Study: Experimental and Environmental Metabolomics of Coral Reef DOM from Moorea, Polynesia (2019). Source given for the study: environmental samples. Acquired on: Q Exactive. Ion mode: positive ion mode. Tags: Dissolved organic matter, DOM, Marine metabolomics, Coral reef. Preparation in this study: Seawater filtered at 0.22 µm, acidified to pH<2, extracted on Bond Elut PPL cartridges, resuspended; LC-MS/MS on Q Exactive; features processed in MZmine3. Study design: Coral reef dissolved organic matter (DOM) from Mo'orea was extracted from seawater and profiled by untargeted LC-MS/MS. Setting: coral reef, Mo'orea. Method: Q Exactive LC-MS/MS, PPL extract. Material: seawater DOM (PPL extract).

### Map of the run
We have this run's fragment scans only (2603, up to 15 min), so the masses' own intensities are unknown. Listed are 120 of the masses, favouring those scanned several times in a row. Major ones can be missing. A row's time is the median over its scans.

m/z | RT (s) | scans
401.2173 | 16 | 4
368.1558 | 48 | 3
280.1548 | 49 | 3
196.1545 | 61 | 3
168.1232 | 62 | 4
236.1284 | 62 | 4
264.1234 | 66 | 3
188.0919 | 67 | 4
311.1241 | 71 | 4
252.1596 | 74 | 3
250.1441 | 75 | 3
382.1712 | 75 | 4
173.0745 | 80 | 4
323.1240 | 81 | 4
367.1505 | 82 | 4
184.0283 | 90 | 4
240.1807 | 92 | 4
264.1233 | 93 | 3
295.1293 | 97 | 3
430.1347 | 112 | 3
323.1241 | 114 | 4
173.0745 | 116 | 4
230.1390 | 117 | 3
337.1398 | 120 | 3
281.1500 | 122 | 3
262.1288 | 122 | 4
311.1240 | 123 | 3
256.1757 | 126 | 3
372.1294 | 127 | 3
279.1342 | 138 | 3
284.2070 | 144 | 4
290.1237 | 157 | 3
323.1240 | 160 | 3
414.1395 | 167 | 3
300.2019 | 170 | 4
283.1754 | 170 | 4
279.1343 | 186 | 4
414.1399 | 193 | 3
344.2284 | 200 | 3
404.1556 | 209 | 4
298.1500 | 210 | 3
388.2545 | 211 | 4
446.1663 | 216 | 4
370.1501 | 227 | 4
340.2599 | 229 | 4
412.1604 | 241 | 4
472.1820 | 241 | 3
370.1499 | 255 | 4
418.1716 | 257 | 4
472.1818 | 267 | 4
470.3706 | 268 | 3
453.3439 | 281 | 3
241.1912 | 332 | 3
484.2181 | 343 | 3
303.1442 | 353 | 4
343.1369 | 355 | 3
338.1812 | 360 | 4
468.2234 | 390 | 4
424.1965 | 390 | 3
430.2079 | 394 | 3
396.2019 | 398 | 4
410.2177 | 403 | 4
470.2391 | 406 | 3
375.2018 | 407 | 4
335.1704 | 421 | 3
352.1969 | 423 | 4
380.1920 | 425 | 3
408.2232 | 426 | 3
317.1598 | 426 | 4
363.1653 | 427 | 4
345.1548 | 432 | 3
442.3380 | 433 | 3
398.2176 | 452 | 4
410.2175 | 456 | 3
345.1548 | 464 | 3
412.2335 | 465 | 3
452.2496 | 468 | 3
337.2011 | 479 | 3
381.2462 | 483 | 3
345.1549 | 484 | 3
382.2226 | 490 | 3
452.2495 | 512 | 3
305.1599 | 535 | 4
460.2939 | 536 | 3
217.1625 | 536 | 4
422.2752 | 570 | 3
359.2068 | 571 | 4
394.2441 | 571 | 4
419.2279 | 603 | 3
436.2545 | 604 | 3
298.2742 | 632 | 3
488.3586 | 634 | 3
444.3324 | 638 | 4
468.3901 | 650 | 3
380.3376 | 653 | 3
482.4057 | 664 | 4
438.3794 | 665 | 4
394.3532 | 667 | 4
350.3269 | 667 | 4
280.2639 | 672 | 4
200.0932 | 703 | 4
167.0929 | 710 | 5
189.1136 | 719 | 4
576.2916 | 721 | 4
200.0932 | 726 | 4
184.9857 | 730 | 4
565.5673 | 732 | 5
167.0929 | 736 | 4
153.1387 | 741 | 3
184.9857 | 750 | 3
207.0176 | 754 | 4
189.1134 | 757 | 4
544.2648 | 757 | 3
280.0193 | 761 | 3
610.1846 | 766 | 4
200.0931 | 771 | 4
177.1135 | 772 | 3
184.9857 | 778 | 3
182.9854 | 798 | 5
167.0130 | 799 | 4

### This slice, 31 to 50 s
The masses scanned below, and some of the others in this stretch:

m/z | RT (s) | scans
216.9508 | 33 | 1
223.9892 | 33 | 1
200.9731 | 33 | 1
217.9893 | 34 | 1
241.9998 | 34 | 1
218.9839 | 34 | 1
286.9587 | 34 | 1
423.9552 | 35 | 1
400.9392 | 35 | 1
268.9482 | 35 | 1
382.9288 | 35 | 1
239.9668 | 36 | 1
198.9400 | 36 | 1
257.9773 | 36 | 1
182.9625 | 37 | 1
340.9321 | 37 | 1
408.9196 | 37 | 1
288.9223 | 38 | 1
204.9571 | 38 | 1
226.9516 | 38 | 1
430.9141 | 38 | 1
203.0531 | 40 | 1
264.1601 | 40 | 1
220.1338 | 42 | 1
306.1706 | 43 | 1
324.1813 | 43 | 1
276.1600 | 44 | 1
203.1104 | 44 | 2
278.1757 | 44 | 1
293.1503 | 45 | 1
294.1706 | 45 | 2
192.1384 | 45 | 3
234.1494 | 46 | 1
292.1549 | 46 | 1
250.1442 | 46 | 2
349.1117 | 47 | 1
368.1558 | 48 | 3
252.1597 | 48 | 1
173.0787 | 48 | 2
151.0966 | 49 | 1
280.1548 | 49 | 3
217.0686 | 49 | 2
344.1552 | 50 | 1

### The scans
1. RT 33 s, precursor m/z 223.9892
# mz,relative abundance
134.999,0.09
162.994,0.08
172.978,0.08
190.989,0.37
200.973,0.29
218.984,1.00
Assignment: Reads as metal adduct ion.

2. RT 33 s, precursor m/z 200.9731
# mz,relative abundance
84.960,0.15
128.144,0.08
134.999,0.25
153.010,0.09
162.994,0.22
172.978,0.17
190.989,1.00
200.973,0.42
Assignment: Probably not a sample metabolite as such: calcium adduct ion, CaC8H3NO3+.

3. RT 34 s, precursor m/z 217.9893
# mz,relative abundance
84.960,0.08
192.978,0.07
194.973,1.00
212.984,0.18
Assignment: Reads as inorganic or metal-containing ion.

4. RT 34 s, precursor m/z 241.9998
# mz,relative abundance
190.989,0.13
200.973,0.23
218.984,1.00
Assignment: Reads as inorganic or metal-containing ion.

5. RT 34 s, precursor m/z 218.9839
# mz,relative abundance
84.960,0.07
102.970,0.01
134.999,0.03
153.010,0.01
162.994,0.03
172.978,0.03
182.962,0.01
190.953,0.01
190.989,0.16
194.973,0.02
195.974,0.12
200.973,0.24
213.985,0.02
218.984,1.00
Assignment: Reads as inorganic or metal-containing ion.

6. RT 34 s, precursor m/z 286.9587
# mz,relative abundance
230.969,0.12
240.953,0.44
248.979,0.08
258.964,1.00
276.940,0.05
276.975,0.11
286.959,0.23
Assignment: Reads as inorganic or metal-containing ion.

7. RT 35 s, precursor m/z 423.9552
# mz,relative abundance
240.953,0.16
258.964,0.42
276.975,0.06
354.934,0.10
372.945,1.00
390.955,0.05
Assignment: Reads as inorganic or metal-containing ion.

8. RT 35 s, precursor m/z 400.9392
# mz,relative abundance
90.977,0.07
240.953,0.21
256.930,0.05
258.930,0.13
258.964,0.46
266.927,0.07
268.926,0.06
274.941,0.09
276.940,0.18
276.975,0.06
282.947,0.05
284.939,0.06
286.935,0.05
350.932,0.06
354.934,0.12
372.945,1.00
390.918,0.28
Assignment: Reads as inorganic or metal-containing ion.

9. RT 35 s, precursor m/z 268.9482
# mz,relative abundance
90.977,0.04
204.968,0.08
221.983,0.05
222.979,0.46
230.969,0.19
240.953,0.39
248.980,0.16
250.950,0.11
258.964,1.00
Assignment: Reads as inorganic or metal-containing ion.

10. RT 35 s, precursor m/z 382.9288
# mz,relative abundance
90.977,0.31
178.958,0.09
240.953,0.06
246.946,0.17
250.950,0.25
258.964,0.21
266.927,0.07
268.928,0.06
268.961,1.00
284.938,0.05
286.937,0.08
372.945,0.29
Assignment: Reads as inorganic or metal-containing ion.

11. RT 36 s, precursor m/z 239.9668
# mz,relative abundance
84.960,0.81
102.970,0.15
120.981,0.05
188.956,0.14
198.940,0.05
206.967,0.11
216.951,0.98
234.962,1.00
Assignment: Reads as inorganic or metal-containing ion.

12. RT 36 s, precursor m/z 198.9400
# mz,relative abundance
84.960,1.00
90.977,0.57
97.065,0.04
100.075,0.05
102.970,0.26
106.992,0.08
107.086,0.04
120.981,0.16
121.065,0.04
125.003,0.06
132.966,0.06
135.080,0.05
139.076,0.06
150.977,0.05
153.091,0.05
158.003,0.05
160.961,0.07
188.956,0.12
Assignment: Reads as inorganic or metal-containing ion.

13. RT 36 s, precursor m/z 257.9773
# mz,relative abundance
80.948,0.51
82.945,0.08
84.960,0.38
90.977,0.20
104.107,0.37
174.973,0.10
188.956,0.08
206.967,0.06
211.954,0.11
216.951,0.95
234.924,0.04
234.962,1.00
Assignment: Reads as inorganic or metal-containing ion.

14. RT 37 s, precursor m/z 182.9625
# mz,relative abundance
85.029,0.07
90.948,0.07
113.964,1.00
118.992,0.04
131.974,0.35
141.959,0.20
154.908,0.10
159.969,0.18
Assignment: Reads as inorganic or metal-containing ion.

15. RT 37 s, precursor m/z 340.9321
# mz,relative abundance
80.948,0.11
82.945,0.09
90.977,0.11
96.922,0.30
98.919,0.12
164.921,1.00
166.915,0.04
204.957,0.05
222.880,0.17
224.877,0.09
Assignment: Reads as inorganic or metal-containing ion.

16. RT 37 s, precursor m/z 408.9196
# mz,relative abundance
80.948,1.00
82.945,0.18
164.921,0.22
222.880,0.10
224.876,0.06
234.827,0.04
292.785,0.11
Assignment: Reads as inorganic or metal-containing ion.

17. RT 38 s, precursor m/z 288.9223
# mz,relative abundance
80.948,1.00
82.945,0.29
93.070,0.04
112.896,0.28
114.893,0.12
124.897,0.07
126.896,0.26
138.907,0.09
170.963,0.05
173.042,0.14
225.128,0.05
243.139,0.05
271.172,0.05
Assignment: Reads as inorganic or metal-containing ion.

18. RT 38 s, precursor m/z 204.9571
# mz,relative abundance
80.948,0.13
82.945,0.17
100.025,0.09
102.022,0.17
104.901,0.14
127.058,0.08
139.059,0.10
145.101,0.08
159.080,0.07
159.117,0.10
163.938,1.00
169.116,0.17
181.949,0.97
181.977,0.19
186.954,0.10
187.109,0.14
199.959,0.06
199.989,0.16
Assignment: Reads as inorganic or metal-containing ion. A better scan would help confirm this.

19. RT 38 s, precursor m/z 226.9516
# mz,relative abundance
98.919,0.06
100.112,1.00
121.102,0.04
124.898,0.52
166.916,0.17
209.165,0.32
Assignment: Reads as salt cluster ion. A better scan would help confirm this.

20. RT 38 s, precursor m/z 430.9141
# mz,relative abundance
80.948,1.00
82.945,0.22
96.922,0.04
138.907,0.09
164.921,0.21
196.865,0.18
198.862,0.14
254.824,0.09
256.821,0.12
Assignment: Reads as salt cluster ion.

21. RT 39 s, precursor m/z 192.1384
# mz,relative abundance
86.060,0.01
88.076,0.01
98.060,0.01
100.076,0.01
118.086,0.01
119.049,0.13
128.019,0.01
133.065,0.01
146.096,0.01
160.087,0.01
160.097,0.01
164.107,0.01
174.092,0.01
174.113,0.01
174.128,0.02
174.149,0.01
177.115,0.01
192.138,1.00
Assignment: [M+H]+ of C12H17NO; best candidate, uncertain: DEET, CCN(CC)C(=O)c1cccc(C)c1.
Candidates for C12H17NO [M+H]+, with the chance of each: DEET, CCN(CC)C(=O)c1cccc(C)c1: 51%; N,N-diethyl-4-methylbenzamide, CCN(CC)C(=O)c1ccc(C)cc1: 5%; other: 44%
Assigned peaks: 86.060 = C4H8NO+ (loss of C8H10); 88.076 = C4H10NO+ (loss of C8H8); 98.060 = C5H8NO+ (loss of C7H10); 100.076 = C5H10NO+ (loss of C7H8); 119.049 = C8H7O+ (loss of C4H11N); 133.065 = C9H9O+ (loss of C3H9N); 146.096 = C10H12N+ (loss of C2H6O); 164.107 = C10H14NO+ (loss of C2H4); 174.128 = C12H16N+ (loss of H2O); 192.138 = precursor

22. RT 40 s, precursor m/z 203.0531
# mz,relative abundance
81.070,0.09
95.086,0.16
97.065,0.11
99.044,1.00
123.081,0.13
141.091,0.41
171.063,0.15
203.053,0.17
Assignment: Best ion formula, uncertain: C6H12NaO6+.
Assigned peaks: 99.044 = C5H7O2+; 203.053 = precursor

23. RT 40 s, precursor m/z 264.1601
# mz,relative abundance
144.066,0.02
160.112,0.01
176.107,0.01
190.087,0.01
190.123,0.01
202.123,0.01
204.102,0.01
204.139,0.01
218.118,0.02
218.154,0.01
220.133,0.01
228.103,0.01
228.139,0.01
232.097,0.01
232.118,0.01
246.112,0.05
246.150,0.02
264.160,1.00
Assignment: The ion is C15H22NO3+.
Assigned peaks: 144.066 = C6H10NO3+ (loss of C9H12); 160.112 = C11H14N+ (loss of C4H8O3); 176.107 = C11H14NO+ (loss of C4H8O2); 190.087 = C11H12NO2+ (loss of C4H10O); 190.123 = C12H16NO+ (loss of C3H6O2); 202.123 = C13H16NO+ (loss of C2H6O2); 204.102 = C12H14NO2+ (loss of C3H8O); 204.139 = C13H18NO+ (loss of C2H4O2); 218.118 = C13H16NO2+ (loss of C2H6O); 218.154 = C14H20NO+ (loss of CH2O2); 220.133 = C13H18NO2+ (loss of C2H4O); 228.139 = C15H18NO+ (loss of 2 H2O); 246.150 = C15H20NO2+ (loss of H2O); 264.160 = precursor

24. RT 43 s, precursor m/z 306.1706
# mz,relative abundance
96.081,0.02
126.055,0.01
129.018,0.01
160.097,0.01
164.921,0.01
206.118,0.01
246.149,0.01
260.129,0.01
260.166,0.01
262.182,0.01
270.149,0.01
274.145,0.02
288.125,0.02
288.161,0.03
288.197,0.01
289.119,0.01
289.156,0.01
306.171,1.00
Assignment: The ion is C17H24NO4+.

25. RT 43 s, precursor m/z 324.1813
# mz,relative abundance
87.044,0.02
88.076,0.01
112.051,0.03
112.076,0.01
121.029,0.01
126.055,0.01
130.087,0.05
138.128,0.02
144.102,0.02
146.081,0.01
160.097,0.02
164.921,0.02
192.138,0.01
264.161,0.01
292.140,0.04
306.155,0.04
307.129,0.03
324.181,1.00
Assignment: Best ion formula, uncertain: C17H26NO5+. A better scan would help confirm this.
Assigned peaks: 87.044 = C4H7O2+; 121.029 = C7H5O2+; 160.097 = C7H14NO3+ (loss of C10H12O2); 192.138 = C12H18NO+ (loss of C5H8O4); 324.181 = precursor

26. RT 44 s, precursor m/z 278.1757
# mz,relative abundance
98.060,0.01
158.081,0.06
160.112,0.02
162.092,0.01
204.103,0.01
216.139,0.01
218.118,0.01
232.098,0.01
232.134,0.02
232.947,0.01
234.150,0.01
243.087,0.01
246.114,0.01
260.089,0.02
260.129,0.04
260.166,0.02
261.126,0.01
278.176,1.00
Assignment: Best ion formula, uncertain: C16H24NO3+.
Assigned peaks: 98.060 = C5H8NO+ (loss of C11H16O2); 158.081 = C7H12NO3+ (loss of C9H12); 160.112 = C11H14N+ (loss of C5H10O3); 162.092 = C10H12NO+ (loss of C6H12O2); 204.103 = C12H14NO2+ (loss of C4H10O); 216.139 = C14H18NO+ (loss of C2H6O2); 218.118 = C13H16NO2+ (loss of C3H8O); 232.134 = C14H18NO2+ (loss of C2H6O); 278.176 = precursor

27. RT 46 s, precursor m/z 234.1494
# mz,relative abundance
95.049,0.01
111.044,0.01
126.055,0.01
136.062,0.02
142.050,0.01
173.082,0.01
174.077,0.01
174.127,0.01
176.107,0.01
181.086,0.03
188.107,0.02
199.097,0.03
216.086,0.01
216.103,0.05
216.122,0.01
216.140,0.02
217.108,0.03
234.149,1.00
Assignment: Best ion formula, uncertain: C14H20NO2+. A better scan would help confirm this.

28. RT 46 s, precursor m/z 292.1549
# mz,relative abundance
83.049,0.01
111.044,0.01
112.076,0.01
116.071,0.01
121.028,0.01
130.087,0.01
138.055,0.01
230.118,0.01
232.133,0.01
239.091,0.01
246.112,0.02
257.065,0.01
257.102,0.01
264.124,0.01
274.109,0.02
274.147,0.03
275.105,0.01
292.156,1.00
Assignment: Best ion formula, uncertain: C16H22NO4+.
Assigned peaks: 83.049 = C5H7O+; 111.044 = C6H7O2+ (loss of C10H15NO2); 112.076 = C6H10NO+ (loss of C10H12O3); 116.071 = C5H10NO2+ (loss of C11H12O2); 121.028 = C7H5O2+ (loss of C9H17NO2); 130.087 = C6H12NO2+ (loss of C10H10O2); 138.055 = C7H8NO2+ (loss of C9H14O2); 230.118 = C14H16NO2+ (loss of C2H6O2); 232.133 = C14H18NO2+ (loss of C2H4O2); 246.112 = C14H16NO3+ (loss of C2H6O); 292.156 = precursor

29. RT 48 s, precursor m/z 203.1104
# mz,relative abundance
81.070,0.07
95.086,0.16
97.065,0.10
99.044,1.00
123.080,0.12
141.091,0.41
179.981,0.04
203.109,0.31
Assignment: Best ion formula, uncertain: C10H19O2S+.
Assigned peaks: 81.070 = C6H9+ (loss of C4H10O2S); 95.086 = C7H11+ (loss of C3H8O2S); 97.065 = C6H9O+ (loss of C4H10OS); 99.044 = C5H7O2+ (loss of C5H12S); 123.080 = C8H11O+; 141.091 = C8H13O2+ (loss of C2H6S); 203.109 = precursor

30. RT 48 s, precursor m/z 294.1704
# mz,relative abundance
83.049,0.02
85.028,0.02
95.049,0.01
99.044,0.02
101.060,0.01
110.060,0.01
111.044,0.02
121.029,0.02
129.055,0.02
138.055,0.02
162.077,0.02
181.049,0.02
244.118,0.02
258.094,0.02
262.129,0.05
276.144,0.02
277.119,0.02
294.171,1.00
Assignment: Best ion formula, uncertain: C16H24NO4+.
Assigned peaks: 83.049 = C5H7O+; 85.028 = C4H5O2+; 95.049 = C6H7O+ (loss of C10H17NO3); 99.044 = C5H7O2+ (loss of C11H17NO2); 101.060 = C5H9O2+ (loss of C11H15NO2); 110.060 = C6H8NO+ (loss of C10H16O3); 111.044 = C6H7O2+ (loss of C10H17NO2); 121.029 = C7H5O2+ (loss of C9H19NO2); 129.055 = C6H9O3+ (loss of C10H15NO); 138.055 = C7H8NO2+ (loss of C9H16O2); 162.077 = C6H12NO4+ (loss of C10H12); 181.049 = C9H9O4+ (loss of C7H15N); 294.171 = precursor

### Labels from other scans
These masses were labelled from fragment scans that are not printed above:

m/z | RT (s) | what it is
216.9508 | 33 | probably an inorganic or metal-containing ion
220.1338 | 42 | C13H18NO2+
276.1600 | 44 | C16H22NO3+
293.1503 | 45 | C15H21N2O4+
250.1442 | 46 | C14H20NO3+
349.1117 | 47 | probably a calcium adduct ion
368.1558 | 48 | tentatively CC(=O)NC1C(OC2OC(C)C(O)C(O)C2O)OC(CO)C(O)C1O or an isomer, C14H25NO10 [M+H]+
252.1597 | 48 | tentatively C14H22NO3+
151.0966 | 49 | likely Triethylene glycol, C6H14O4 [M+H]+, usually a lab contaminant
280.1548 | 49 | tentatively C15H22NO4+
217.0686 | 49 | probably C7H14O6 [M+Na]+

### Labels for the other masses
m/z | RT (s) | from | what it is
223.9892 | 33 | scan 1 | probably a metal adduct ion
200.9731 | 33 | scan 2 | probably a calcium adduct ion
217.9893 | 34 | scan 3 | probably an inorganic or metal-containing ion
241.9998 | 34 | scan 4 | probably an inorganic or metal-containing ion
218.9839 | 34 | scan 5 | probably an inorganic or metal-containing ion
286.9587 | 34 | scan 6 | probably an inorganic or metal-containing ion
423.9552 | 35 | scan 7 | probably an inorganic or metal-containing ion
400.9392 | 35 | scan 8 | probably an inorganic or metal-containing ion
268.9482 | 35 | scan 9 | probably an inorganic or metal-containing ion
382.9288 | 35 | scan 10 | probably an inorganic or metal-containing ion
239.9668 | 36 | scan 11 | probably an inorganic or metal-containing ion
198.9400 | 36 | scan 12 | probably an inorganic or metal-containing ion
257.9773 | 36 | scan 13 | probably an inorganic or metal-containing ion
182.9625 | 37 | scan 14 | probably an inorganic or metal-containing ion
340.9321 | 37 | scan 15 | probably an inorganic or metal-containing ion
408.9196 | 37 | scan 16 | probably an inorganic or metal-containing ion
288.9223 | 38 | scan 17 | probably an inorganic or metal-containing ion
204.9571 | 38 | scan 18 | probably an inorganic or metal-containing ion
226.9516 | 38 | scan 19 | probably a salt cluster ion
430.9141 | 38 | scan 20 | probably a salt cluster ion
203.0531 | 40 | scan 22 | tentatively C6H12NaO6+
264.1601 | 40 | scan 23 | C15H22NO3+
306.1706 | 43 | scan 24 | probably C17H24NO4+
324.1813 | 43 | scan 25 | tentatively C17H26NO5+
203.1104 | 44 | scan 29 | tentatively C10H19O2S+
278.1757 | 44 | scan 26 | tentatively C16H24NO3+
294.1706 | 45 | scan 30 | tentatively C16H24NO4+
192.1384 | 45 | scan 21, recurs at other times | tentatively DEET, C12H17NO [M+H]+ (perhaps background, or a peak's tail)
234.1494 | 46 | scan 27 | tentatively C14H20NO2+
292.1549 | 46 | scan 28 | tentatively C16H22NO4+
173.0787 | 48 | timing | probably [M+Na]+ of the molecule that gives 151.0966 (likely Triethylene glycol), usually a lab contaminant
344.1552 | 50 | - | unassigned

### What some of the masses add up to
- At 49 s, 2 masses probably come from one molecule, likely Triethylene glycol (C6H14O4), usually a lab contaminant: 151.0966 [M+H]+ and 173.0787 [M+Na]+.